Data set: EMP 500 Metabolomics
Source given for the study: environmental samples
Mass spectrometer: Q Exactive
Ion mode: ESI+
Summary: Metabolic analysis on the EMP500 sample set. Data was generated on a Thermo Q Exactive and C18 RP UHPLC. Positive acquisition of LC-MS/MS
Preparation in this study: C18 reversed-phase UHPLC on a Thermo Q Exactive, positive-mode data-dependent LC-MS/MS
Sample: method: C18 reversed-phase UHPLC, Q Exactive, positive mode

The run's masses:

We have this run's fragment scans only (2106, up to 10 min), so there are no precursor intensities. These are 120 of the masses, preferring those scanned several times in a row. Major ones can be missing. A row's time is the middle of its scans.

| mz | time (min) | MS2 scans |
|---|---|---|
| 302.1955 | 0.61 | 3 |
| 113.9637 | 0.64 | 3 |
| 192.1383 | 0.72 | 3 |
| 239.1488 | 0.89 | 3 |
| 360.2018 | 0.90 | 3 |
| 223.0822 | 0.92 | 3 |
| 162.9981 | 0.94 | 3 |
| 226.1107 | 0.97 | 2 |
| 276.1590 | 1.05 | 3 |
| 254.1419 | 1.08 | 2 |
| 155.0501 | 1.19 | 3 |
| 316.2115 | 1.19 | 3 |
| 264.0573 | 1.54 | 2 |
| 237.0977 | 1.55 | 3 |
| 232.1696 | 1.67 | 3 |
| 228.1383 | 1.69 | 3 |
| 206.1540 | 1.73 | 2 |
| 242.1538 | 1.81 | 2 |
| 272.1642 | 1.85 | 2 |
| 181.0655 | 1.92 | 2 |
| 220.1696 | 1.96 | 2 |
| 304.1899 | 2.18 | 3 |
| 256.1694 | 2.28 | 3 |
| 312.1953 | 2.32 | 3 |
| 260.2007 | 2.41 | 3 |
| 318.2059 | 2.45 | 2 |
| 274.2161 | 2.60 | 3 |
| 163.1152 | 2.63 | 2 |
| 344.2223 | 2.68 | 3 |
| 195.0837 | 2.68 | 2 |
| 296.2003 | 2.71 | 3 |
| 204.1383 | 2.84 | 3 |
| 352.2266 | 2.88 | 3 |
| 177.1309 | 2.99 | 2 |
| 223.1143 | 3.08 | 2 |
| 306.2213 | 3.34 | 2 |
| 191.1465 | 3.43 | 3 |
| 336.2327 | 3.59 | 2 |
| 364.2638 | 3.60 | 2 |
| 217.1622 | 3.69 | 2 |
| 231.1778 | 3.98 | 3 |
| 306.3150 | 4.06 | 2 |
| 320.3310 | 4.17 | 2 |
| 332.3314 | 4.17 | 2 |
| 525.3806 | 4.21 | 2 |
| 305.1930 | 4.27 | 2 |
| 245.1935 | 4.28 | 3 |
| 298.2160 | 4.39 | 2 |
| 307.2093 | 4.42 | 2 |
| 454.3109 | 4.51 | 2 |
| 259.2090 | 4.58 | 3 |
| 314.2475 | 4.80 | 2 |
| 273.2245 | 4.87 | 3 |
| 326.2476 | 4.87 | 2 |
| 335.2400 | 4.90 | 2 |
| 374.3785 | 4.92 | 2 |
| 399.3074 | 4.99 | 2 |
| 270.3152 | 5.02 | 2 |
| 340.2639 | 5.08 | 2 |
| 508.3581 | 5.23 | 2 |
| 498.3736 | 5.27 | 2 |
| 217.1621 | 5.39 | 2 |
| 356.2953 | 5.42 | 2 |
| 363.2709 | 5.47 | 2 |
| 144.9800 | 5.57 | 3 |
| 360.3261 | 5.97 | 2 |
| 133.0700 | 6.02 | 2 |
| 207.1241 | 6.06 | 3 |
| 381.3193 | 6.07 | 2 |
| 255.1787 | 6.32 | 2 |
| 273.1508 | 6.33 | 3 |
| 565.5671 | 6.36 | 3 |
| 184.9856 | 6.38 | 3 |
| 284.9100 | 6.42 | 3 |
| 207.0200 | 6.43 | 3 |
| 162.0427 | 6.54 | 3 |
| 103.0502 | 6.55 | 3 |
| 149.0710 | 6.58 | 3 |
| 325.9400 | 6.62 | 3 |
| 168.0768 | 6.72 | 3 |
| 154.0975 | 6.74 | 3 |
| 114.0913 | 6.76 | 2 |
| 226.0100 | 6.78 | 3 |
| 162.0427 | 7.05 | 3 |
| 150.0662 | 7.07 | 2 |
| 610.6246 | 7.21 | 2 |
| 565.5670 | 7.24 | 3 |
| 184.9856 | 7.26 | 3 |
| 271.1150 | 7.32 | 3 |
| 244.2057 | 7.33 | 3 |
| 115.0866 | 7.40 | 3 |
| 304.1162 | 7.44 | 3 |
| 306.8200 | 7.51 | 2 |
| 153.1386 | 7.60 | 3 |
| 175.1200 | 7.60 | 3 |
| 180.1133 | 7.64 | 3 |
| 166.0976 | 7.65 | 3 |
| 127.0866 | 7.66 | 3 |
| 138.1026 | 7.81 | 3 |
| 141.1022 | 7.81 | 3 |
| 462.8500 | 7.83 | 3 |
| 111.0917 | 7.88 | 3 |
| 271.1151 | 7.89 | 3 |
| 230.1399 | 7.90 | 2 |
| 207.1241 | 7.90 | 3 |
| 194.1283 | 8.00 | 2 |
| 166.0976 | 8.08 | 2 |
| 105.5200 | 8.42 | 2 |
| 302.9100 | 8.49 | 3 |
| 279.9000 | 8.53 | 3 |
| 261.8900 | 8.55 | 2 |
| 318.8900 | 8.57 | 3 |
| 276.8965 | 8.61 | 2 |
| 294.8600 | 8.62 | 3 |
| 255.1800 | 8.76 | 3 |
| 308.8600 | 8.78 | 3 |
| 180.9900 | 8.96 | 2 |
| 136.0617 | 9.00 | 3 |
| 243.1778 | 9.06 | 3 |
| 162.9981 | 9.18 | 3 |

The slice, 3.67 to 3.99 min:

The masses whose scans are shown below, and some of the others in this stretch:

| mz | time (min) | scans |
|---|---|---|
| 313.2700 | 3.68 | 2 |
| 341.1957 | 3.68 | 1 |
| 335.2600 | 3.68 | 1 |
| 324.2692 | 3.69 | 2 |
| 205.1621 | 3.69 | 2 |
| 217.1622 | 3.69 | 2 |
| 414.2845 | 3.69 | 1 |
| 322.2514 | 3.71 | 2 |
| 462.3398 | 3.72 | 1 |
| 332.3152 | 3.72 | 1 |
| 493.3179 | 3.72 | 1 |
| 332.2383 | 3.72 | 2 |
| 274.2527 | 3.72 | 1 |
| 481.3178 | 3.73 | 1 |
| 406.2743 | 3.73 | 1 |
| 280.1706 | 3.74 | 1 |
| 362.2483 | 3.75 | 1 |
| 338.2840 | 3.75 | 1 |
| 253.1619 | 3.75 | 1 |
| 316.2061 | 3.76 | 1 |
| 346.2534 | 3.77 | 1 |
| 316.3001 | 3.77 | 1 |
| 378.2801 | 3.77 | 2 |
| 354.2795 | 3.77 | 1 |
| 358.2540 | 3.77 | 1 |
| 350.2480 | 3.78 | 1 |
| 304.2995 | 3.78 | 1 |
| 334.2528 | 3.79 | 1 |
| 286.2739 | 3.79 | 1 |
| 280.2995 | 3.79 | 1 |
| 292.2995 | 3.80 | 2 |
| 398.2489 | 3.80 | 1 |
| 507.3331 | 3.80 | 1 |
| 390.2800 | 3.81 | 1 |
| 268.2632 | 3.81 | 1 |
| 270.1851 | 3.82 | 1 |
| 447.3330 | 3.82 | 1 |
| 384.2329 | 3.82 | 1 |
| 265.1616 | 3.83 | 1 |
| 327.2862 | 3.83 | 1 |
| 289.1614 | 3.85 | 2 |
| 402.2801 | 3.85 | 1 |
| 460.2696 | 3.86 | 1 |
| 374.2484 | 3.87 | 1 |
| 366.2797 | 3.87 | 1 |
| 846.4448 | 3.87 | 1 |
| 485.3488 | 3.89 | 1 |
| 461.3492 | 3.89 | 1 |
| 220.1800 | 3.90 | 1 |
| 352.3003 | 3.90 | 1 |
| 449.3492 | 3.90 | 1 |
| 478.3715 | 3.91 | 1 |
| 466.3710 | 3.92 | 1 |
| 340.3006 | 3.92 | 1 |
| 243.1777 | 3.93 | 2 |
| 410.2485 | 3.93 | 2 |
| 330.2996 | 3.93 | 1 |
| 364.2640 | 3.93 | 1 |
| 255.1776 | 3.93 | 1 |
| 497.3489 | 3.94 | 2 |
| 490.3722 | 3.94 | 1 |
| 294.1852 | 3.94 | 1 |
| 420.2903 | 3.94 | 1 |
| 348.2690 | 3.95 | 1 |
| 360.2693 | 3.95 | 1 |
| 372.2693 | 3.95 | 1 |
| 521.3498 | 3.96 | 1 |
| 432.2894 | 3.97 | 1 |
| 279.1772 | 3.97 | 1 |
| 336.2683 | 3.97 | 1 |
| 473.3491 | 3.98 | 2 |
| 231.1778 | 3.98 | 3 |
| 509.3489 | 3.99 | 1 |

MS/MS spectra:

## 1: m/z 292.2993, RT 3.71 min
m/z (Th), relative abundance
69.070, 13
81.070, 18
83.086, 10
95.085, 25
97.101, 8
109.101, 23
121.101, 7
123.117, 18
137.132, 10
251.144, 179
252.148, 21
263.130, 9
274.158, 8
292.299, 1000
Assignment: Tentative composition C20H38N+. A better scan would help confirm this.

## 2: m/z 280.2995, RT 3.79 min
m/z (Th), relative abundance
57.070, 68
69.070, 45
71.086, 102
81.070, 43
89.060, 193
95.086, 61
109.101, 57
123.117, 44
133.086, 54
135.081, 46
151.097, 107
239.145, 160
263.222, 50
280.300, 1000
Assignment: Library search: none. No confident formula. Small ions: 123.117 C9H15+, 109.101 C8H13+, 95.086 C7H11+, 81.070 C6H9+, 71.086 C5H11+, 69.070 C5H9+, 57.070 C4H9+.

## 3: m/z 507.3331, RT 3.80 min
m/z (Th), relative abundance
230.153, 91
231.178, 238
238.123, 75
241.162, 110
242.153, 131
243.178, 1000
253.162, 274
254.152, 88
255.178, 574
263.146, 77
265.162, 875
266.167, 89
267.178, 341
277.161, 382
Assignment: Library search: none. No confident formula.

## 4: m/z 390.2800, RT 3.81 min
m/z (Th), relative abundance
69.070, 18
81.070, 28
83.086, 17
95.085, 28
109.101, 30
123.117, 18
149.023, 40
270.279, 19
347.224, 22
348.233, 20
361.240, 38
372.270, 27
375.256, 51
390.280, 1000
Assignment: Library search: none. No confident formula. Precursor loses H2O to 372.270, C3H6 to 348.233. Small ions: 123.117 C9H15+, 109.101 C8H13+, 95.085 C7H11+, 83.086 C6H11+, 81.070 C6H9+, 69.070 C5H9+.

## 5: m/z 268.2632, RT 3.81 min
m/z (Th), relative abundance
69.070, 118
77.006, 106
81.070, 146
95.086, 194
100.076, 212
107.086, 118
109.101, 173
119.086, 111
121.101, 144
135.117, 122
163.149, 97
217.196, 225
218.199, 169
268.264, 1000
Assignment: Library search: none. Candidate ion formulas, none certain: C17H34NO+ 0.32. Small ions: 109.101 C8H13+, 95.086 C7H11+, 81.070 C6H9+, 69.070 C5H9+.

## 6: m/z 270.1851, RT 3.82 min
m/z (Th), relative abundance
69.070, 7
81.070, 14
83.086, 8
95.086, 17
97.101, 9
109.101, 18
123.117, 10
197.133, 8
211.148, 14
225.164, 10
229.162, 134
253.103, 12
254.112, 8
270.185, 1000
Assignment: Tentative composition C18H24NO+.

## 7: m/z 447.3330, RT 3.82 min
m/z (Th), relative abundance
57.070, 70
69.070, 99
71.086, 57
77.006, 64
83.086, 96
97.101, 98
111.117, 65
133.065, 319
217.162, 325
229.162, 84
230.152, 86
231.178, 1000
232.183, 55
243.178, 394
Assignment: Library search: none. Candidate ion formulas, none certain: C25H51O2S2+ 0.78. The first would be C25H50O2S2 as [M+H]+. Under C25H51O2S2+: fragments: 243.178 C14H27OS+, 231.178 C13H27OS+, 229.162 C13H25OS+, 217.162 C12H25OS+, 111.117 C8H15+, 97.101 C7H13+, 83.086 C6H11+, 77.006 C2H5OS+, 71.086 C5H11+, 69.070 C5H9+, 57.070 C4H9+.

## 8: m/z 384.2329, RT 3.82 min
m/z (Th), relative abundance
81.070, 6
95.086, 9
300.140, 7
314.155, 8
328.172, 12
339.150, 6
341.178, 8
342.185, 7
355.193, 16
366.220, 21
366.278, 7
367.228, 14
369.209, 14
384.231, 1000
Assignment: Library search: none. No confident formula. Precursor loses C3H6 to 342.185. Small ions: 95.086 C7H11+, 81.070 C6H9+.

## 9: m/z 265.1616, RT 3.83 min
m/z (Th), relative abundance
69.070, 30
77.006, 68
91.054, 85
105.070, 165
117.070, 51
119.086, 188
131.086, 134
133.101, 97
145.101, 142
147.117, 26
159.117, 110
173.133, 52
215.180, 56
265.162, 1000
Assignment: Tentative composition C16H25OS+. Confidence 0.52.
Fragment ions: 265.162: C16H25OS+ precursor; 215.180: C16H23+; 173.133: C13H17+; 159.117: C12H15+; 147.117: C11H15+; 145.101: C11H13+; 133.101: C10H13+; 131.086: C10H11+; 119.086: C9H11+; 117.070: C9H9+; 105.070: C8H9+; 91.054: C7H7+; 77.006: C2H5OS+; 69.070: C5H9+

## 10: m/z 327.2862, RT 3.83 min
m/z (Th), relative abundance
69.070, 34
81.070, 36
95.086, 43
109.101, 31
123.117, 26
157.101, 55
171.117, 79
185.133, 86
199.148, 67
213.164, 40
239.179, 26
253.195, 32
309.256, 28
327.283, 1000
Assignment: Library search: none. No confident formula. Small ions: 123.117 C9H15+, 109.101 C8H13+, 95.086 C7H11+, 81.070 C6H9+, 69.070 C5H9+.

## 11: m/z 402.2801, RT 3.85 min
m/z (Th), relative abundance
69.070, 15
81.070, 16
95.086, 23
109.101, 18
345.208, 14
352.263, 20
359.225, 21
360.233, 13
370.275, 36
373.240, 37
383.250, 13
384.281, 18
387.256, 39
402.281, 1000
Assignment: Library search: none. No confident formula. Precursor loses C3H6 to 360.233. Small ions: 109.101 C8H13+, 95.086 C7H11+, 81.070 C6H9+, 69.070 C5H9+.

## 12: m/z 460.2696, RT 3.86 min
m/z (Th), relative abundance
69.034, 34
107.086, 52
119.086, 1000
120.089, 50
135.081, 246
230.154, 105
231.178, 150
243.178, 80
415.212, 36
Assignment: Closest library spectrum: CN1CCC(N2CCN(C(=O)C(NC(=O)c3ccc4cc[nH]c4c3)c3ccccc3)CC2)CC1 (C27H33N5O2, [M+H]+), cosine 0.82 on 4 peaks; too weak to name it. No confident formula. Small ions: 119.086 C9H11+, 107.086 C8H11+.

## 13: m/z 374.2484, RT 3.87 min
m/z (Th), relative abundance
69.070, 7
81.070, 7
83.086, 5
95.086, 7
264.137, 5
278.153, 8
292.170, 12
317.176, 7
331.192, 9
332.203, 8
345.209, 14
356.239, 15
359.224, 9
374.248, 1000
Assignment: Tentative composition C26H32NO+. Confidence 0.70.
Fragment ions: 374.248: C26H32NO+ precursor; 359.224: C25H29NO+•; 356.239: C26H30N+; 345.209: C24H27NO+•; 332.203: C23H26NO+; 331.192: C23H25NO+•; 292.170: C20H22NO+; 278.153: C19H20NO+; 264.137: C18H18NO+; 95.086: C7H11+; 83.086: C6H11+; 81.070: C6H9+; 69.070: C5H9+

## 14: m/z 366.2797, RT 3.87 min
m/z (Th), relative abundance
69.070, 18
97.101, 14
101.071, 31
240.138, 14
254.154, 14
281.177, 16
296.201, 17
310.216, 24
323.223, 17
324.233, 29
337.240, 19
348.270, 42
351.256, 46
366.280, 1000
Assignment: Tentative composition C25H36NO+. Confidence 0.72.
Fragment ions: 366.280: C25H36NO+ precursor; 351.256: C24H33NO+•; 348.270: C25H34N+; 337.240: C23H31NO+•; 324.233: C22H30NO+; 323.223: C22H29NO+•; 310.216: C21H28NO+; 296.201: C20H26NO+; 281.177: C19H23NO+•; 254.154: C17H20NO+; 240.138: C16H18NO+; 97.101: C7H13+; 69.070: C5H9+

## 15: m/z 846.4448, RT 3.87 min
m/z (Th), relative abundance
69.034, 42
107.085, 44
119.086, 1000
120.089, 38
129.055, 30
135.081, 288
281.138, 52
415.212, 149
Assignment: Tentative composition C48H64NO12+. Another ion of the same compound would help confirm this. Confidence 0.69.
Fragment ions: 415.212: C24H31O6+; 281.138: C15H21O5+; 135.081: C9H11O+; 119.086: C9H11+; 107.085: C8H11+; 69.034: C4H5O+

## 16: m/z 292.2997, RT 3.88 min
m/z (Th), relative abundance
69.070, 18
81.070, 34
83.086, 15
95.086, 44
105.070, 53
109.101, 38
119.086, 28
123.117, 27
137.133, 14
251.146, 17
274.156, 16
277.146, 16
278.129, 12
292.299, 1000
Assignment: The ion is C20H38N+. Confidence 0.94.
Fragment ions: 292.299: C20H38N+ precursor; 137.133: C10H17+; 123.117: C9H15+; 119.086: C9H11+; 109.101: C8H13+; 105.070: C8H9+; 95.086: C7H11+; 83.086: C6H11+; 81.070: C6H9+; 69.070: C5H9+

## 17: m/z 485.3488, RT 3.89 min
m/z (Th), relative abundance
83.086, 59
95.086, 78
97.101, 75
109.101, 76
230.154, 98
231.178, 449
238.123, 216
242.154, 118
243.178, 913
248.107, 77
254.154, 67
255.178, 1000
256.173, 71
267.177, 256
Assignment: The ion is C28H45N4O3+. A better scan would help confirm this. Some main peaks are unassigned, so the spectrum may be mixed.

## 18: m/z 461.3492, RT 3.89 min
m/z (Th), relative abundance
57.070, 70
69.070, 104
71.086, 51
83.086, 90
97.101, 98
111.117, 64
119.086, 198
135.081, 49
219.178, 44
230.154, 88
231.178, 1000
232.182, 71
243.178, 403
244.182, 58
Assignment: Tentative composition C26H45N4O3+. A better scan would help confirm this. Some main peaks are unassigned, so the spectrum may be mixed.

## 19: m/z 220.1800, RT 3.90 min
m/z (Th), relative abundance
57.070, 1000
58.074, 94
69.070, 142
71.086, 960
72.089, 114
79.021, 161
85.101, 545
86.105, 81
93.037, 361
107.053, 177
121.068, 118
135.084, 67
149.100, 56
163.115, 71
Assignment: Likely formula C12H26OS ([M+H]+, ion C12H27OS+). What was isolated is the M+1 isotope of that ion. Confidence 0.86.

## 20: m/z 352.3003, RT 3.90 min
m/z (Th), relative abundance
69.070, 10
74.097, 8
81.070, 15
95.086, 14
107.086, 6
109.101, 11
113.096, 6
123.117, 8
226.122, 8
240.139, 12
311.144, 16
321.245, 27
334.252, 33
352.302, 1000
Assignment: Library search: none. No confident formula. Small ions: 123.117 C9H15+, 109.101 C8H13+, 107.086 C8H11+, 95.086 C7H11+, 81.070 C6H9+, 74.097 C4H12N+, 69.070 C5H9+.

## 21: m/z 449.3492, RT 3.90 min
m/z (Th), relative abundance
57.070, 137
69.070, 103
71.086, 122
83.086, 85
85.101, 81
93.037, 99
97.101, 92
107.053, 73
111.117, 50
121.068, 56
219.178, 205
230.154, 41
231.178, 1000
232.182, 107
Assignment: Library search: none. No confident formula. Small ions: 111.117 C8H15+, 97.101 C7H13+, 85.101 C6H13+, 83.086 C6H11+, 71.086 C5H11+, 69.070 C5H9+, 57.070 C4H9+.

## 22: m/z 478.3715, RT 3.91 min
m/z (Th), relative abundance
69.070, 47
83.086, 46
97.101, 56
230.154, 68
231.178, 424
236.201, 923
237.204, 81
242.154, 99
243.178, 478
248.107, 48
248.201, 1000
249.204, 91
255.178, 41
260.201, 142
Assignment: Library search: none. Candidate ion formulas, none certain: C29H52NO2S+ 0.77. The first would be C29H51NO2S as [M+H]+. Under C29H52NO2S+: peaks explained: 260.201 C17H26NO+, 255.178 C15H27OS+, 248.201 C16H26NO+, 243.178 C14H27OS+, 242.154 C16H20NO+, 236.201 C15H26NO+, 231.178 C13H27OS+, 230.154 C15H20NO+, 97.101 C7H13+, 83.086 C6H11+, 69.070 C5H9+.

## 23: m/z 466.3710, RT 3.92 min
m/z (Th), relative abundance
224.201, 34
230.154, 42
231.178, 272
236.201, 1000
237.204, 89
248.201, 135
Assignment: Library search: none. Candidate ion formulas, none certain: C28H52NO2S+ 0.34.

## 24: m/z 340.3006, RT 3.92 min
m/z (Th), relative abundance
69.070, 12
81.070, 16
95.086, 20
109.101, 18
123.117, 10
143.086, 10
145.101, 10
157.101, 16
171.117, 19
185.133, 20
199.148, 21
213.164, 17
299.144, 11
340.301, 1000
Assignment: Tentative composition C24H38N+. Confidence 0.82.
Fragment ions: 340.301: C24H38N+ precursor; 213.164: C16H21+; 199.148: C15H19+; 185.133: C14H17+; 171.117: C13H15+; 157.101: C12H13+; 145.101: C11H13+; 143.086: C11H11+; 123.117: C9H15+; 109.101: C8H13+; 95.086: C7H11+; 81.070: C6H9+; 69.070: C5H9+

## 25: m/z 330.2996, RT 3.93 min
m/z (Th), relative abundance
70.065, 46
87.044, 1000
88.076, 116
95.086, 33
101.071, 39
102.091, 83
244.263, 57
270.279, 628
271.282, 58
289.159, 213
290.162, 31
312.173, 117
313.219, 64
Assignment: The ion is C19H40NO3+. Confidence 0.98.
Fragment ions: 270.279: C17H36NO+; 244.263: C15H34NO+; 102.091: C5H12NO+; 88.076: C4H10NO+; 87.044: C4H7O2+; 70.065: C4H8N+
Possible structures for C19H39NO3 [M+H]+ (probability): CCCCCCCCCCCCCN(CCO)CCOC(C)=O (in silico), p=0.14; something else, p=0.86

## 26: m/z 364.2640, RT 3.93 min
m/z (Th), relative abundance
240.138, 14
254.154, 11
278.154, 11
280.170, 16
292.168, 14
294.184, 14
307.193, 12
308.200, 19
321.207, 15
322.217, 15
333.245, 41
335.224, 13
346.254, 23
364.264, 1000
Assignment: The ion is C25H34NO+. Confidence 0.95.
Fragment ions: 364.264: C25H34NO+ precursor; 346.254: C25H32N+; 335.224: C23H29NO+•; 333.245: C24H31N+•; 322.217: C22H28NO+; 308.200: C21H26NO+; 307.193: C21H25NO+•; 294.184: C20H24NO+; 292.168: C20H22NO+; 280.170: C19H22NO+; 278.154: C19H20NO+; 254.154: C17H20NO+; 240.138: C16H18NO+

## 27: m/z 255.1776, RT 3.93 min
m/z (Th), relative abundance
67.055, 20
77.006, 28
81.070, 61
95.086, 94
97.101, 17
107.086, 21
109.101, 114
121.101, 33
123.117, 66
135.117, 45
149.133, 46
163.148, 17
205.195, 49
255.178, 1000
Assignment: Tentative composition C15H27OS+. Confidence 0.76.
Fragment ions: 255.178: C15H27OS+ precursor; 205.195: C15H25+; 163.148: C12H19+; 149.133: C11H17+; 135.117: C10H15+; 123.117: C9H15+; 121.101: C9H13+; 109.101: C8H13+; 107.086: C8H11+; 97.101: C7H13+; 95.086: C7H11+; 81.070: C6H9+; 77.006: C2H5OS+; 67.055: C5H7+

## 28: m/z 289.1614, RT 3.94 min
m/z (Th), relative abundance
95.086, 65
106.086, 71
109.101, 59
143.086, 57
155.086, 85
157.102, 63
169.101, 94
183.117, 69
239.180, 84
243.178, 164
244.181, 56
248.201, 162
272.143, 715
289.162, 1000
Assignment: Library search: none. No confident formula. Small ions: 169.101 C13H13+, 157.102 C12H13+, 155.086 C12H11+, 143.086 C11H11+, 109.101 C8H13+, 106.086 C4H12NO2+, 95.086 C7H11+.

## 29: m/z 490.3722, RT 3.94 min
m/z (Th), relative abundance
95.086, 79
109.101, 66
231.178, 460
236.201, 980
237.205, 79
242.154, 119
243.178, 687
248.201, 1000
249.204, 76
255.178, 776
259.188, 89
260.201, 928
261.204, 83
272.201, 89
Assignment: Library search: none. No confident formula. Small ions: 109.101 C8H13+, 95.086 C7H11+.

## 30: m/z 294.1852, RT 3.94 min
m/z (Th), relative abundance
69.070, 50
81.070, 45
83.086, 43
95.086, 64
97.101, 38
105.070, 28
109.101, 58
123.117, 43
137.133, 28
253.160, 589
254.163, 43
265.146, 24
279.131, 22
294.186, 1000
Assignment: Tentative composition C20H24NO+. Confidence 0.63.
Fragment ions: 294.186: C20H24NO+ precursor; 253.160: C18H21O+; 137.133: C10H17+; 123.117: C9H15+; 109.101: C8H13+; 105.070: C8H9+; 97.101: C7H13+; 95.086: C7H11+; 83.086: C6H11+; 81.070: C6H9+; 69.070: C5H9+

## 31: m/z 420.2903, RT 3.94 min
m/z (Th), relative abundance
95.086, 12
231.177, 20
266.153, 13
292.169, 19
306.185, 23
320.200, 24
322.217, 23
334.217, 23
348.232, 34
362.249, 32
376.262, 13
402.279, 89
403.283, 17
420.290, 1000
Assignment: The ion is C28H38NO2+. Confidence 0.96.
Fragment ions: 420.290: C28H38NO2+ precursor; 402.279: C28H36NO+; 376.262: C26H34NO+; 362.249: C25H32NO+; 348.232: C24H30NO+; 334.217: C23H28NO+; 322.217: C22H28NO+; 320.200: C22H26NO+; 306.185: C21H24NO+; 292.169: C20H22NO+; 266.153: C18H20NO+; 95.086: C7H11+

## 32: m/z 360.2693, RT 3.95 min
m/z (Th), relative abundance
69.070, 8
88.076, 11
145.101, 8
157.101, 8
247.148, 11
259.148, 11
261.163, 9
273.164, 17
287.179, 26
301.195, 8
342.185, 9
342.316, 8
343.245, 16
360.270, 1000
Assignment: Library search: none. No confident formula. Precursor loses C3H9N to 301.195. Small ions: 157.101 C12H13+, 145.101 C11H13+, 88.076 C4H10NO+, 69.070 C5H9+.

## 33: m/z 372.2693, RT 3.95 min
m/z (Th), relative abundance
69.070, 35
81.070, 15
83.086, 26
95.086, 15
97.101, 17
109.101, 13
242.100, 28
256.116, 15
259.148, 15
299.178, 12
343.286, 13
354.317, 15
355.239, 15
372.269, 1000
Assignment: Tentative composition C22H39NNaS+.

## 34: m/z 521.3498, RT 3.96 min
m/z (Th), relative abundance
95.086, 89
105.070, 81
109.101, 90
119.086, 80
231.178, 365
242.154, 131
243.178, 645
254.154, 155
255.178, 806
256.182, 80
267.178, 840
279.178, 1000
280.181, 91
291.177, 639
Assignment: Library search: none. No confident formula. Small ions: 119.086 C9H11+, 109.101 C8H13+, 105.070 C8H9+, 95.086 C7H11+.

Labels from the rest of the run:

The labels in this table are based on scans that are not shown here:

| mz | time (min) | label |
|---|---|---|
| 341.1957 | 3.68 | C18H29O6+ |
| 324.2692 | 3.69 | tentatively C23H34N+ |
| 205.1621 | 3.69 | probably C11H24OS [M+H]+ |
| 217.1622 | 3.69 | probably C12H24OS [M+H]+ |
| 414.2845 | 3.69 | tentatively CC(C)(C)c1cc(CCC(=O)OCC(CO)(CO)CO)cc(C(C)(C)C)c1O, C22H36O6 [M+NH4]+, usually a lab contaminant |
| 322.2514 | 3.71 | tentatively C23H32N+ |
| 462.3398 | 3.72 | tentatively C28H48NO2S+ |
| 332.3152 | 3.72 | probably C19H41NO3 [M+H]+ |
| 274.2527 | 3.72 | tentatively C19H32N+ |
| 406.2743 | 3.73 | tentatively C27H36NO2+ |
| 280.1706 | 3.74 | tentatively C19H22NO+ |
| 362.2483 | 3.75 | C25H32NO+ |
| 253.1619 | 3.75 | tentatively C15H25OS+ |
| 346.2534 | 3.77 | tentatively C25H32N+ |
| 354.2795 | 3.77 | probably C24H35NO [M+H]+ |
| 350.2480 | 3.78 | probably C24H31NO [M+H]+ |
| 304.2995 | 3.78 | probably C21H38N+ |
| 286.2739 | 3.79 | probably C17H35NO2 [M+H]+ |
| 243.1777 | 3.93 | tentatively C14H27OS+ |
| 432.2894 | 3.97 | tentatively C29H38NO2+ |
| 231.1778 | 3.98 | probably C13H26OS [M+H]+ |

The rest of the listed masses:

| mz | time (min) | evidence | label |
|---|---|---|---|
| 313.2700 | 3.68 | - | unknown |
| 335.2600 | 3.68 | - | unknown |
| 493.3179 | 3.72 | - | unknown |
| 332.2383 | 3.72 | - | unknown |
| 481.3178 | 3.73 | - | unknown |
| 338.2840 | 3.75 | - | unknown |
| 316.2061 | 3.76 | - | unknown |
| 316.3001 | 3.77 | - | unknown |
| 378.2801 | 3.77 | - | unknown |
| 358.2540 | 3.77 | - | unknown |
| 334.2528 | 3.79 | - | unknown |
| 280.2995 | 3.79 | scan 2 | unknown |
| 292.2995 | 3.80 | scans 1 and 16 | tentatively C20H38N+ |
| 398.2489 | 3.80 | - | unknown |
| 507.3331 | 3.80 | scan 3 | unknown |
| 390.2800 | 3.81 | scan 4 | unknown |
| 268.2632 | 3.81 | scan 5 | unknown |
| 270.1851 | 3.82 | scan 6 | tentatively C18H24NO+ |
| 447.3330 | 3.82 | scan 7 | unknown |
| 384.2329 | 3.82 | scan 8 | unknown |
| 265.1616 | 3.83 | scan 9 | tentatively C16H25OS+ |
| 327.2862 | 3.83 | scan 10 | unknown |
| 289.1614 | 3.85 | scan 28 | unknown |
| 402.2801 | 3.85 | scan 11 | unknown |
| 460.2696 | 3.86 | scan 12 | unknown |
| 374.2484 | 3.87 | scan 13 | tentatively C26H32NO+ |
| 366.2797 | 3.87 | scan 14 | tentatively C25H36NO+ |
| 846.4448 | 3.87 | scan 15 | tentatively C48H64NO12+ |
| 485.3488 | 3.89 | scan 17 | probably C28H45N4O3+ (the spectrum may be mixed) |
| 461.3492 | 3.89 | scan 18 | tentatively C26H45N4O3+ (the spectrum may be mixed) |
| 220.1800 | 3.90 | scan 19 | perhaps an isotope peak of C12H27OS+ |
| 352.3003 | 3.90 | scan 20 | unknown |
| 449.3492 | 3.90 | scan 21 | unknown |
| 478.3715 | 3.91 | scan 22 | unknown |
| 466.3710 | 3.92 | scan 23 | unknown |
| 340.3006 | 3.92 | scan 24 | tentatively C24H38N+ |
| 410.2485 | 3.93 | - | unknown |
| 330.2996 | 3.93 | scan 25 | C19H40NO3+ |
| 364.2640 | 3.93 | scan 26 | C25H34NO+ |
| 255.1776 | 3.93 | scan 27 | tentatively C15H27OS+ |
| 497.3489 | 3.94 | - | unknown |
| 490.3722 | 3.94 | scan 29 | unknown |
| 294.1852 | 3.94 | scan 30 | tentatively C20H24NO+ |
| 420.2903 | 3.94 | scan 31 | C28H38NO2+ |
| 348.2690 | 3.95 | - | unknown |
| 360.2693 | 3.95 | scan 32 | unknown |
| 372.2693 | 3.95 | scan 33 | tentatively C22H39NNaS+ |
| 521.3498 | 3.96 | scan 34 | unknown |
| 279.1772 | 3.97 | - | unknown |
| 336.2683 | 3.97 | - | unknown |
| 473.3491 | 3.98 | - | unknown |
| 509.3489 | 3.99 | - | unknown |